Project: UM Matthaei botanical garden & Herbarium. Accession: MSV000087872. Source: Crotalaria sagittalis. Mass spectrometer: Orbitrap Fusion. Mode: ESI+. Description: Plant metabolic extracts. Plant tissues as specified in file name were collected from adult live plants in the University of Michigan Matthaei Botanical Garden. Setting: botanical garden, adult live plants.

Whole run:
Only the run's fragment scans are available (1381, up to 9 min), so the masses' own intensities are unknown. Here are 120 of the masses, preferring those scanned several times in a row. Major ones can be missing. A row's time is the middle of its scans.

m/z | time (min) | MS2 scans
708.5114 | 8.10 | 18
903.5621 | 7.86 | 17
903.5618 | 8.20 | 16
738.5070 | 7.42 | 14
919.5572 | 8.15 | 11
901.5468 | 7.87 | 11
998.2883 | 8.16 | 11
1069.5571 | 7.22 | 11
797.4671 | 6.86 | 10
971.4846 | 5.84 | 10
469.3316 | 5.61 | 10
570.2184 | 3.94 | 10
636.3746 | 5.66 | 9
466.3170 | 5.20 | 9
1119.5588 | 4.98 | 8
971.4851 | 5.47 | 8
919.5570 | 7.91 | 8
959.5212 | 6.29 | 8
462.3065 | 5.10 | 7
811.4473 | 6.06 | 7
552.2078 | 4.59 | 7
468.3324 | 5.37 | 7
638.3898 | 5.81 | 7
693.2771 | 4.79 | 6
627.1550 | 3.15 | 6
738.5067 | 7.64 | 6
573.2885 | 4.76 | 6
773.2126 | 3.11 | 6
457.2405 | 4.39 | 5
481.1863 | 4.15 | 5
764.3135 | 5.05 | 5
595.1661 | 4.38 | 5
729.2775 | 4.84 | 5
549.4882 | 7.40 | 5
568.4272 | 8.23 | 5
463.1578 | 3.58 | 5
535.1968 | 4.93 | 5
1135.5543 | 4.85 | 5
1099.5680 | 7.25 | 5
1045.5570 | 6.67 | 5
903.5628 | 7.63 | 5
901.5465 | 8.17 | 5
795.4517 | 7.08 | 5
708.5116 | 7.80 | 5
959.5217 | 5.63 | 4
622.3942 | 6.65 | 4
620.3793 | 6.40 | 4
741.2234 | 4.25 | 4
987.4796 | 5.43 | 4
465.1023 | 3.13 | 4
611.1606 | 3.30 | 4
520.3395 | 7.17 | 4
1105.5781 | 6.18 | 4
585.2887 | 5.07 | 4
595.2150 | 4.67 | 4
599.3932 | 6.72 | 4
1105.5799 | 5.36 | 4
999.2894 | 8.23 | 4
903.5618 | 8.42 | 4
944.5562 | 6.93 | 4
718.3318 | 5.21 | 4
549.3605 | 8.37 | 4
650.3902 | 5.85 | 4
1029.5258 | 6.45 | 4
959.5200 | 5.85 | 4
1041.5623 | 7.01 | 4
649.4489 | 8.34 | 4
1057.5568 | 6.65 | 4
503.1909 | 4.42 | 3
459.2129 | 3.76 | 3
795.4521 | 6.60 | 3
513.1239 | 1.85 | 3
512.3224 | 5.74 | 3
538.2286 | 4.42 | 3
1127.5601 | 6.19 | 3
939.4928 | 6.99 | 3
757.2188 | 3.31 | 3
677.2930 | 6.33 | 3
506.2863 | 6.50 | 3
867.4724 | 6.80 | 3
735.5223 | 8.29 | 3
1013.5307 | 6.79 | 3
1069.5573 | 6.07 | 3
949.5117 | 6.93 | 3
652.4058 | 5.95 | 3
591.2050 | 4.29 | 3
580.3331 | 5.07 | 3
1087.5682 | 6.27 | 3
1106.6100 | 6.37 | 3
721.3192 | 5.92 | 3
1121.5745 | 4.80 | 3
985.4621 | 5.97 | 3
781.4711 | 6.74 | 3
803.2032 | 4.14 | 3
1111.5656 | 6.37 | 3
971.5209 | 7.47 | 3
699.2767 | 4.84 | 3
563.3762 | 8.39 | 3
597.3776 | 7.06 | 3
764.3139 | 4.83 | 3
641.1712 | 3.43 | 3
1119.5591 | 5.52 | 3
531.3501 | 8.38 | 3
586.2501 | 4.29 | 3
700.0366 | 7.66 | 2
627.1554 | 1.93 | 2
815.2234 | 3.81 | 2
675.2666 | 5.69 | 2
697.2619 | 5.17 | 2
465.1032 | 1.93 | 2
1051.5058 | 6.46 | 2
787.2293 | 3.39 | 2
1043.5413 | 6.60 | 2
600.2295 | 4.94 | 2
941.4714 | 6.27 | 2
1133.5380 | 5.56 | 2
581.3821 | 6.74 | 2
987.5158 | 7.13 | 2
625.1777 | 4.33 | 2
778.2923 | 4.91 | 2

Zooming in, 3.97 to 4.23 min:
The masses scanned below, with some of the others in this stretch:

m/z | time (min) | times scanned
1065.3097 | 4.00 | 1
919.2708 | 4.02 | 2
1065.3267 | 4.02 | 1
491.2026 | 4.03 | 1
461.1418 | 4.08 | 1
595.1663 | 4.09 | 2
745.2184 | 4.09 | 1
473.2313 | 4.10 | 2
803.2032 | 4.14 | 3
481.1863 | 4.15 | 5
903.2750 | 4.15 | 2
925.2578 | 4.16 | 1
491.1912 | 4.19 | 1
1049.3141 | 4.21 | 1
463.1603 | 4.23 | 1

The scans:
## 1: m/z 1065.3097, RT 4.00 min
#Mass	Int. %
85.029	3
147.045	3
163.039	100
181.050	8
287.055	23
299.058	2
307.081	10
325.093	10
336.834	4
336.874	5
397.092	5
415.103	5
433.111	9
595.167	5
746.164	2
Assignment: Tentatively CC1OC(Oc2c(-c3ccc(O)cc3)oc3cc(OC4OC(CO)C(O)C(O)C4O)cc(O)c3c2=O)C(OC2OC(CO)C(O)C(O)C2O)C(OC2OC(COC(=O)C=Cc3ccc(O)cc3)C(O)C(O)C2O)C1O or a related isomer (C48H56O27, [M+H]+). Estimated probability 0.52. Likely class: Flavonoids.
Peaks: m/z 163.039 C9H7O3+ | m/z 181.050 C9H9O4+ | m/z 287.055 C15H11O6+ | m/z 307.081 C15H15O7+ | m/z 325.093 C15H17O8+ | m/z 397.092 C21H17O8+ | m/z 415.103 C21H19O9+ | m/z 433.111 C21H21O10+ | m/z 595.167 C27H31O15+

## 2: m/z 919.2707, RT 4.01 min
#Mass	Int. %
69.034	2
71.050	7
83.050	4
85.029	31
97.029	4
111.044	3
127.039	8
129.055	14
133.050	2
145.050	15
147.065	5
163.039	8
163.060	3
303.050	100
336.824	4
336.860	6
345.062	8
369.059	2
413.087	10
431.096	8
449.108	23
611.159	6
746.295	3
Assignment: Tentatively CC1OC(OCC2OC(OC3C(Oc4c(-c5ccc(O)c(O)c5)oc5cc(OC6OC(C)C(O)C(O)C6O)cc(O)c5c4=O)OC(CO)C(O)C3O)C(O)C(O)C2O)C(O)C(O)C1O or a related isomer (C39H50O25, [M+H]+). Estimated probability 0.53. Likely class: Flavonoids.
Peaks: m/z 71.050 C4H7O+ | m/z 83.050 C5H7O+ | m/z 85.029 C4H5O2+ | m/z 97.029 C5H5O2+ | m/z 127.039 C6H7O3+ | m/z 129.055 C6H9O3+ | m/z 145.050 C6H9O4+ | m/z 147.065 C6H11O4+ | m/z 163.039 C9H7O3+ | m/z 303.050 C15H11O7+ | m/z 345.062 C17H13O8+ | m/z 413.087 C21H17O9+ | m/z 431.096 C21H19O10+ | m/z 449.108 C21H21O11+ | m/z 611.159 C27H31O16+
Ranked candidates for C39H50O25 [M+H]+: CC1OC(OCC2OC(OC3C(Oc4c(-c5ccc(O)c(O)c5)oc5cc(OC6OC(C)C(O)C(O)C6O)cc(O)c5c4=O)OC(CO)C(O)C3O)C(O)C(O)C2O)C(O)C(O)C1O (14%) | CC1OC(OCC2OC(Oc3c(-c4ccc(O)c(O)c4)oc4cc(OC5OC(C)C(O)C(O)C5O)cc(O)c4c3=O)C(OC3OC(CO)C(O)C(O)C3O)C(O)C2O)C(O)C(O)C1O (5%) | Quercetin 3-(glucosyl-(1->4)-rhamnoside) 7-rutinoside, CC1OC(OCC2OC(Oc3cc(O)c4c(=O)c(OC5OC(C)C(OC6OC(CO)C(O)C(O)C6O)C(O)C5O)c(-c5ccc(O)c(O)c5)oc4c3)C(O)C(O)C2O)C(O)C(O)C1O (5%) | CC1OC(Oc2cc(O)c3c(=O)c(OC4OC(COC5OC(C)C(O)C(OC6OC(CO)C(O)C(O)C6O)C5O)C(O)C(O)C4O)c(-c4ccc(O)c(O)c4)oc3c2)C(O)C(O)C1O (in silico) (5%) | CC1OC(Oc2cc(O)c3c(=O)c(OC4OC(COC5OC(CO)C(O)C(O)C5O)C(O)C(O)C4OC4OC(C)C(O)C(O)C4O)c(-c4ccc(O)c(O)c4)oc3c2)C(O)C(O)C1O (in silico) (5%) | not listed (66%)

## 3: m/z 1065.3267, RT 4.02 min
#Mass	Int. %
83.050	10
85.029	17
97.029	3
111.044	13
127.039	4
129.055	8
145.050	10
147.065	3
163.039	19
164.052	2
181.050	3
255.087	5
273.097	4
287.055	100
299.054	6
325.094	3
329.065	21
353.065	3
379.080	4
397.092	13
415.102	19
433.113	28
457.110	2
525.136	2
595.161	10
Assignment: Likely formula C45H60O29 ([M+H]+, ion C45H61O29+). Estimated probability 0.82. Likely class: Flavonoids.
Peaks: m/z 83.050 C5H7O+ | m/z 85.029 C4H5O2+ | m/z 111.044 C6H7O2+ | m/z 129.055 C6H9O3+ | m/z 145.050 C6H9O4+ | m/z 163.039 C9H7O3+ | m/z 255.087 C12H15O6+ | m/z 273.097 C12H17O7+ | m/z 287.055 C15H11O6+ | m/z 299.054 C16H11O6+ | m/z 329.065 C17H13O7+ | m/z 397.092 C21H17O8+ | m/z 415.102 C21H19O9+ | m/z 433.113 C21H21O10+

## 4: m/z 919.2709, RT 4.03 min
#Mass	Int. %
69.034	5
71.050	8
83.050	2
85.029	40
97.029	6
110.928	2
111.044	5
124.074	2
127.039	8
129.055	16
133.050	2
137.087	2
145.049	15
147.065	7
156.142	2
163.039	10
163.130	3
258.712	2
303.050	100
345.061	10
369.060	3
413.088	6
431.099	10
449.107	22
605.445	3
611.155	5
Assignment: Tentatively CC1OC(OCC2OC(OC3C(Oc4c(-c5ccc(O)c(O)c5)oc5cc(OC6OC(C)C(O)C(O)C6O)cc(O)c5c4=O)OC(CO)C(O)C3O)C(O)C(O)C2O)C(O)C(O)C1O or a related isomer (C39H50O25, [M+H]+). Estimated probability 0.53. Likely class: Flavonoids.
Peaks: m/z 69.034 C4H5O+ | m/z 71.050 C4H7O+ | m/z 85.029 C4H5O2+ | m/z 97.029 C5H5O2+ | m/z 111.044 C6H7O2+ | m/z 127.039 C6H7O3+ | m/z 129.055 C6H9O3+ | m/z 145.049 C6H9O4+ | m/z 147.065 C6H11O4+ | m/z 163.039 C9H7O3+ | m/z 303.050 C15H11O7+ | m/z 345.061 C17H13O8+ | m/z 413.088 C21H17O9+ | m/z 431.099 C21H19O10+ | m/z 449.107 C21H21O11+
Ranked candidates for C39H50O25 [M+H]+: CC1OC(OCC2OC(OC3C(Oc4c(-c5ccc(O)c(O)c5)oc5cc(OC6OC(C)C(O)C(O)C6O)cc(O)c5c4=O)OC(CO)C(O)C3O)C(O)C(O)C2O)C(O)C(O)C1O (14%) | CC1OC(OCC2OC(Oc3c(-c4ccc(O)c(O)c4)oc4cc(OC5OC(C)C(O)C(O)C5O)cc(O)c4c3=O)C(OC3OC(CO)C(O)C(O)C3O)C(O)C2O)C(O)C(O)C1O (5%) | Quercetin 3-(glucosyl-(1->4)-rhamnoside) 7-rutinoside, CC1OC(OCC2OC(Oc3cc(O)c4c(=O)c(OC5OC(C)C(OC6OC(CO)C(O)C(O)C6O)C(O)C5O)c(-c5ccc(O)c(O)c5)oc4c3)C(O)C(O)C2O)C(O)C(O)C1O (5%) | CC1OC(Oc2cc(O)c3c(=O)c(OC4OC(COC5OC(C)C(O)C(OC6OC(CO)C(O)C(O)C6O)C5O)C(O)C(O)C4O)c(-c4ccc(O)c(O)c4)oc3c2)C(O)C(O)C1O (in silico) (5%) | CC1OC(Oc2cc(O)c3c(=O)c(OC4OC(COC5OC(CO)C(O)C(O)C5O)C(O)C(O)C4OC4OC(C)C(O)C(O)C4O)c(-c4ccc(O)c(O)c4)oc3c2)C(O)C(O)C1O (in silico) (5%) | not listed (66%)

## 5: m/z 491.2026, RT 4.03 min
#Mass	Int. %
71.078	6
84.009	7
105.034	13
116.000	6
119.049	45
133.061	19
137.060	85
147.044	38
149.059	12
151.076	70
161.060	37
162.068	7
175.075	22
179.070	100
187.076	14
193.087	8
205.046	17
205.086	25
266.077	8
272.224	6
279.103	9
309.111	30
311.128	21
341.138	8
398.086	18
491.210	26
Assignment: Tentative formulas, best first: C24H31N2O9+, score 0.34. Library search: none.

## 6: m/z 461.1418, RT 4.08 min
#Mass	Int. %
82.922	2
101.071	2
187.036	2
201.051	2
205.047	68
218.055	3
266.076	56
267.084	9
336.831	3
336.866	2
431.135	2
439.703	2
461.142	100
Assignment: Likely formula C21H26O10 ([M+Na]+, ion C21H26NaO10+). Estimated probability 0.88.
Peaks: m/z 205.047 C9H10NaO4+ | m/z 266.076 C11H15NaO6+• | m/z 267.084 C11H16NaO6+ | m/z 461.142 C21H26NaO10+ precursor
Ranked candidates for C21H26O10 [M+Na]+: COc1cc(C(=O)C(CO)Oc2c(OC)cc(C(O)C(O)CO)cc2OC)ccc1O (in silico) (23%) | not listed (77%)

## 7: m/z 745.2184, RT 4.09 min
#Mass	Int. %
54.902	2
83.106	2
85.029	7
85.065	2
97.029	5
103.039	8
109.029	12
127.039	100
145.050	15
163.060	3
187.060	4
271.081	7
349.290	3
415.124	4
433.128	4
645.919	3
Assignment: Tentative composition C32H41O20+. Estimated probability 0.71.
Peaks: m/z 85.029 C4H5O2+ | m/z 97.029 C5H5O2+ | m/z 103.039 C4H7O3+ | m/z 109.029 C6H5O2+ | m/z 127.039 C6H7O3+ | m/z 145.050 C6H9O4+ | m/z 187.060 C8H11O5+ | m/z 271.081 C12H15O7+

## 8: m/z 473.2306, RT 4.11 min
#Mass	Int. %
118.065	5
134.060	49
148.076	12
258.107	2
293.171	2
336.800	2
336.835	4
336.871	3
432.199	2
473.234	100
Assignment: Low-mass fragments fit 118.065 C8H8N+. Tentative formulas, best first: C22H37N2O7S+, score 0.10. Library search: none.

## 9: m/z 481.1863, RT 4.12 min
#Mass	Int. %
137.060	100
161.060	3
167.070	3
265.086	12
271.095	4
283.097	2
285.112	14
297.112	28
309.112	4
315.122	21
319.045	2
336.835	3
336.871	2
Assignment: Tentative composition C27H29O8+. Estimated probability 0.86.
Peaks: m/z 137.060 C8H9O2+ | m/z 265.086 C17H13O3+ | m/z 271.095 C16H15O4+ | m/z 285.112 C17H17O4+ | m/z 297.112 C18H17O4+ | m/z 309.112 C19H17O4+ | m/z 315.122 C18H19O5+

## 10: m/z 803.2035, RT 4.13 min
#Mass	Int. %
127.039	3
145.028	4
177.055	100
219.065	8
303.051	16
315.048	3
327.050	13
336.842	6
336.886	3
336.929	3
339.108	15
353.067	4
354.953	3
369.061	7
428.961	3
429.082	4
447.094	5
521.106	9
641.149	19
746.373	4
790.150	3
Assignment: Likely formula C37H38O20 ([M+H]+, ion C37H39O20+). Estimated probability 0.89. Likely class: Flavonoids.
Peaks: m/z 145.028 C9H5O2+ | m/z 177.055 C10H9O3+ | m/z 219.065 C12H11O4+ | m/z 303.051 C15H11O7+ | m/z 327.050 C17H11O7+ | m/z 339.108 C16H19O8+ | m/z 353.067 C19H13O7+ | m/z 369.061 C19H13O8+ | m/z 447.094 C21H19O11+ | m/z 521.106 C27H21O11+ | m/z 641.149 C31H29O15+
Ranked candidates for C37H38O20 [M+H]+: COc1cc(C=CC(=O)OCC2OC(OC3C(Oc4c(-c5ccc(O)c(O)c5)oc5cc(O)cc(O)c5c4=O)OC(CO)C(O)C3O)C(O)C(O)C2O)ccc1O (18%) | COc1cc(C=CC(=O)OCC2OC(Oc3c(-c4ccc(O)c(O)c4)oc4cc(O)cc(O)c4c3=O)C(OC3OC(CO)C(O)C(O)C3O)C(O)C2O)ccc1O (14%) | COc1cc(C=CC(=O)OC2C(Oc3c(-c4ccc(O)c(O)c4)oc4cc(OC5OC(CO)C(O)C(O)C5O)cc(O)c4c3=O)OC(CO)C(O)C2O)ccc1O (4%) | not listed (64%)

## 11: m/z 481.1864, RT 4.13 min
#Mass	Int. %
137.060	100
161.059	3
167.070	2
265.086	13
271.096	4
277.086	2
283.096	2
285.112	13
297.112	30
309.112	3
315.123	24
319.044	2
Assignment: Tentative composition C27H29O8+. Estimated probability 0.86.
Peaks: m/z 137.060 C8H9O2+ | m/z 265.086 C17H13O3+ | m/z 285.112 C17H17O4+ | m/z 297.112 C18H17O4+ | m/z 315.123 C18H19O5+

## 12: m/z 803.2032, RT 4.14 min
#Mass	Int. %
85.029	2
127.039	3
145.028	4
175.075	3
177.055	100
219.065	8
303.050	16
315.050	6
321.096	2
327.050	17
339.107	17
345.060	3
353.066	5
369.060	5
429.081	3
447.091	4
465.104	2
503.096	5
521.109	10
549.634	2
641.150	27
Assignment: Likely formula C37H38O20 ([M+H]+, ion C37H39O20+). Estimated probability 0.89. Likely class: Flavonoids.
Peaks: m/z 145.028 C9H5O2+ | m/z 177.055 C10H9O3+ | m/z 219.065 C12H11O4+ | m/z 303.050 C15H11O7+ | m/z 315.050 C16H11O7+ | m/z 327.050 C17H11O7+ | m/z 339.107 C16H19O8+ | m/z 353.066 C19H13O7+ | m/z 369.060 C19H13O8+ | m/z 447.091 C21H19O11+ | m/z 503.096 C27H19O10+ | m/z 521.109 C27H21O11+ | m/z 641.150 C31H29O15+
Ranked candidates for C37H38O20 [M+H]+: COc1cc(C=CC(=O)OCC2OC(OC3C(Oc4c(-c5ccc(O)c(O)c5)oc5cc(O)cc(O)c5c4=O)OC(CO)C(O)C3O)C(O)C(O)C2O)ccc1O (18%) | COc1cc(C=CC(=O)OCC2OC(Oc3c(-c4ccc(O)c(O)c4)oc4cc(O)cc(O)c4c3=O)C(OC3OC(CO)C(O)C(O)C3O)C(O)C2O)ccc1O (14%) | COc1cc(C=CC(=O)OC2C(Oc3c(-c4ccc(O)c(O)c4)oc4cc(OC5OC(CO)C(O)C(O)C5O)cc(O)c4c3=O)OC(CO)C(O)C2O)ccc1O (4%) | not listed (64%)

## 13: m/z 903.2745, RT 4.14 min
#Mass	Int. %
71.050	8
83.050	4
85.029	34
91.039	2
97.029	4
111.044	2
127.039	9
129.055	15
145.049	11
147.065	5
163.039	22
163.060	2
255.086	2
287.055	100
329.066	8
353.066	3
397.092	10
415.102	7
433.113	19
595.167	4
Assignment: Likely formula C39H50O24 ([M+H]+, ion C39H51O24+). Estimated probability 0.96. Likely class: Flavonoids.
Peaks: m/z 71.050 C4H7O+ | m/z 85.029 C4H5O2+ | m/z 97.029 C5H5O2+ | m/z 127.039 C6H7O3+ | m/z 129.055 C6H9O3+ | m/z 145.049 C6H9O4+ | m/z 147.065 C6H11O4+ | m/z 163.039 C9H7O3+ | m/z 287.055 C15H11O6+ | m/z 329.066 C17H13O7+ | m/z 397.092 C21H17O8+ | m/z 415.102 C21H19O9+ | m/z 433.113 C21H21O10+ | m/z 595.167 C27H31O15+
Ranked candidates for C39H50O24 [M+H]+: CC1OC(Oc2c(-c3ccc(O)cc3)oc3cc(OC4OC(C)C(O)C(O)C4OC4OC(CO)C(O)C(O)C4OC4OC(CO)C(O)C(O)C4O)cc(O)c3c2=O)C(O)C(O)C1O (13%) | CC1OC(OCC2OC(OC3C(Oc4c(-c5ccc(O)cc5)oc5cc(OC6OC(C)C(O)C(O)C6O)cc(O)c5c4=O)OC(CO)C(O)C3O)C(O)C(O)C2O)C(O)C(O)C1O (8%) | CC1OC(OC2C(O)C(C)OC(Oc3cc(O)c4c(=O)c(OC5OC(COC6OC(CO)C(O)C(O)C6O)C(O)C(O)C5O)c(-c5ccc(O)cc5)oc4c3)C2O)C(O)C(O)C1O (7%) | CC1OC(Oc2cc(O)c3c(=O)c(OC4OC(C)C(OC5OC(CO)C(O)C(O)C5O)C(O)C4O)c(-c4ccc(O)cc4)oc3c2)C(O)C(O)C1OC1OC(CO)C(O)C(O)C1O (4%) | not listed (68%)

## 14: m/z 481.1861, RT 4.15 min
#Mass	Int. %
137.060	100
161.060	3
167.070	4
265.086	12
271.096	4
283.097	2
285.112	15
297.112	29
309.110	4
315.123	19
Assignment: Tentative composition C27H29O8+. Estimated probability 0.86.
Peaks: m/z 137.060 C8H9O2+ | m/z 265.086 C17H13O3+ | m/z 271.096 C16H15O4+ | m/z 285.112 C17H17O4+ | m/z 297.112 C18H17O4+ | m/z 315.123 C18H19O5+

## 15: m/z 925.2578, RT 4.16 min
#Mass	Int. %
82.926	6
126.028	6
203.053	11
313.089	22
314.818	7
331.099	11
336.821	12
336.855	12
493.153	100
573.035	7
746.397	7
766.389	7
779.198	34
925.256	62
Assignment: Elutes with scan 13, and the two masses fit one molecule, C39H50O24, as [M+H]+ there and [M+Na]+ here. Tentatively CC1OC(OCC2OC(OC3C(Oc4c(-c5ccc(O)cc5)oc5cc(OC6OC(C)C(O)C(O)C6O)cc(O)c5c4=O)OC(CO)C(O)C3O)C(O)C(O)C2O)C(O)C(O)C1O or a related isomer (C39H50O24, [M+Na]+). Estimated probability 0.51. Likely class: Flavonoids.
Peaks: m/z 203.053 C6H12NaO6+ | m/z 313.089 C12H18NaO8+ | m/z 331.099 C12H20NaO9+ | m/z 493.153 C18H30NaO14+ | m/z 779.198 C33H40NaO20+ | m/z 925.256 C39H50NaO24+ precursor

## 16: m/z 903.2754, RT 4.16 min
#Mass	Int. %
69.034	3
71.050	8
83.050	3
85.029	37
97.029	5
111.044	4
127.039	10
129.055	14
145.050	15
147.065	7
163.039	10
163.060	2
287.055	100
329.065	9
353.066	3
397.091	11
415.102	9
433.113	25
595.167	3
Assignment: Appears at about the same time as scan 15, and together they fit one molecule, C39H50O24, as [M+Na]+ there and [M+H]+ here. That would make the ion C39H51O24+.
Peaks: m/z 71.050 C4H7O+ | m/z 85.029 C4H5O2+ | m/z 97.029 C5H5O2+ | m/z 127.039 C6H7O3+ | m/z 129.055 C6H9O3+ | m/z 145.050 C6H9O4+ | m/z 147.065 C6H11O4+ | m/z 163.039 C9H7O3+ | m/z 287.055 C15H11O6+ | m/z 329.065 C17H13O7+ | m/z 397.091 C21H17O8+ | m/z 415.102 C21H19O9+ | m/z 433.113 C21H21O10+
Ranked candidates for C39H50O24 [M+H]+: CC1OC(Oc2c(-c3ccc(O)cc3)oc3cc(OC4OC(C)C(O)C(O)C4OC4OC(CO)C(O)C(O)C4OC4OC(CO)C(O)C(O)C4O)cc(O)c3c2=O)C(O)C(O)C1O (13%) | CC1OC(OCC2OC(OC3C(Oc4c(-c5ccc(O)cc5)oc5cc(OC6OC(C)C(O)C(O)C6O)cc(O)c5c4=O)OC(CO)C(O)C3O)C(O)C(O)C2O)C(O)C(O)C1O (8%) | CC1OC(OC2C(O)C(C)OC(Oc3cc(O)c4c(=O)c(OC5OC(COC6OC(CO)C(O)C(O)C6O)C(O)C(O)C5O)c(-c5ccc(O)cc5)oc4c3)C2O)C(O)C(O)C1O (7%) | CC1OC(Oc2cc(O)c3c(=O)c(OC4OC(C)C(OC5OC(CO)C(O)C(O)C5O)C(O)C4O)c(-c4ccc(O)cc4)oc3c2)C(O)C(O)C1OC1OC(CO)C(O)C(O)C1O (4%) | not listed (68%)

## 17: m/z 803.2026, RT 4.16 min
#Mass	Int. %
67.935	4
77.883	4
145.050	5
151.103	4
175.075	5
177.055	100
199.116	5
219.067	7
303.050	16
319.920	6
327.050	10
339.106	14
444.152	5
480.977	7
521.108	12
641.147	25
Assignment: Tentative composition C35H40NaO20+. This ion alone may not settle the call. Estimated probability 0.60.
Peaks: m/z 145.050 C6H9O4+ | m/z 175.075 C11H11O2+ | m/z 177.055 C10H9O3+ | m/z 303.050 C15H11O7+ | m/z 327.050 C17H11O7+ | m/z 641.147 C29H30NaO15+

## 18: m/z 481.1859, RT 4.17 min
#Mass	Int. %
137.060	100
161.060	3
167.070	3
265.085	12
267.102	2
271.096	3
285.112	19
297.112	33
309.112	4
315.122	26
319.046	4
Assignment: Tentative composition C27H29O8+. Estimated probability 0.86.
Peaks: m/z 137.060 C8H9O2+ | m/z 265.085 C17H13O3+ | m/z 285.112 C17H17O4+ | m/z 297.112 C18H17O4+ | m/z 315.122 C18H19O5+ | m/z 319.046 C15H11O8+

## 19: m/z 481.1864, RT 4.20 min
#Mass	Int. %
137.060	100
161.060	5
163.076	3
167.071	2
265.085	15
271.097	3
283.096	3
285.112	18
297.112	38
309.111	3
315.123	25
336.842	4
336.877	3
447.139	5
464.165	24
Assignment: Tentative composition C27H29O8+. Estimated probability 0.86.
Peaks: m/z 137.060 C8H9O2+ | m/z 161.060 C10H9O2+ | m/z 265.085 C17H13O3+ | m/z 285.112 C17H17O4+ | m/z 297.112 C18H17O4+ | m/z 315.123 C18H19O5+

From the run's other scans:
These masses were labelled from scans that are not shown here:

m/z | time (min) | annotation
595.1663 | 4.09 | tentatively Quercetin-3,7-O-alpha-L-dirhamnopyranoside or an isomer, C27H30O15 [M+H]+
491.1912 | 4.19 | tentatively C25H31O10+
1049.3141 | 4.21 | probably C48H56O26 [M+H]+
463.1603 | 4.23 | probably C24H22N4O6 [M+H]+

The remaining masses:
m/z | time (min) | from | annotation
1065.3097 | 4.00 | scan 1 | tentatively CC1OC(Oc2c(-c3ccc(O)cc3)oc3cc(OC4OC(CO)C(O)C(O)C4O)cc(O)c3c2=O)C(OC2OC(CO)C(O)C(O)C2O)C(OC2OC(COC(=O)C=Cc3ccc(O)cc3)C(O)C(O)C2O)C1O or an isomer, C48H56O27 [M+H]+
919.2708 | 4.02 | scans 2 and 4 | tentatively CC1OC(OCC2OC(OC3C(Oc4c(-c5ccc(O)c(O)c5)oc5cc(OC6OC(C)C(O)C(O)C6O)cc(O)c5c4=O)OC(CO)C(O)C3O)C(O)C(O)C2O)C(O)C(O)C1O or an isomer, C39H50O25 [M+H]+
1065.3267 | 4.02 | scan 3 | probably C45H60O29 [M+H]+
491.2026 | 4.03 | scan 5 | unknown
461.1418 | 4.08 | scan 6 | probably C21H26O10 [M+Na]+
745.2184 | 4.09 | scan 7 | tentatively C32H41O20+
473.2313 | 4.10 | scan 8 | unknown
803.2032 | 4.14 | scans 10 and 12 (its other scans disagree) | probably C37H38O20 [M+H]+
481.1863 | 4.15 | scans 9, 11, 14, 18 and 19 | tentatively C27H29O8+
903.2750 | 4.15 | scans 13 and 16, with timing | probably [M+H]+ of the molecule that gives 925.2578 (C39H50O24)
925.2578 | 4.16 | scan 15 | tentatively CC1OC(OCC2OC(OC3C(Oc4c(-c5ccc(O)cc5)oc5cc(OC6OC(C)C(O)C(O)C6O)cc(O)c5c4=O)OC(CO)C(O)C3O)C(O)C(O)C2O)C(O)C(O)C1O or an isomer, C39H50O24 [M+Na]+

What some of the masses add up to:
- At 4.16 min, 2 masses probably come from one molecule, tentatively CC1OC(OCC2OC(OC3C(Oc4c(-c5ccc(O)cc5)oc5cc(OC6OC(C)C(O)C(O)C6O)cc(O)c5c4=O)OC(CO)C(O)C3O)C(O)C(O)C2O)C(O)C(O)C1O or an isomer (C39H50O24): 925.2578 [M+Na]+ and 903.2750 [M+H]+.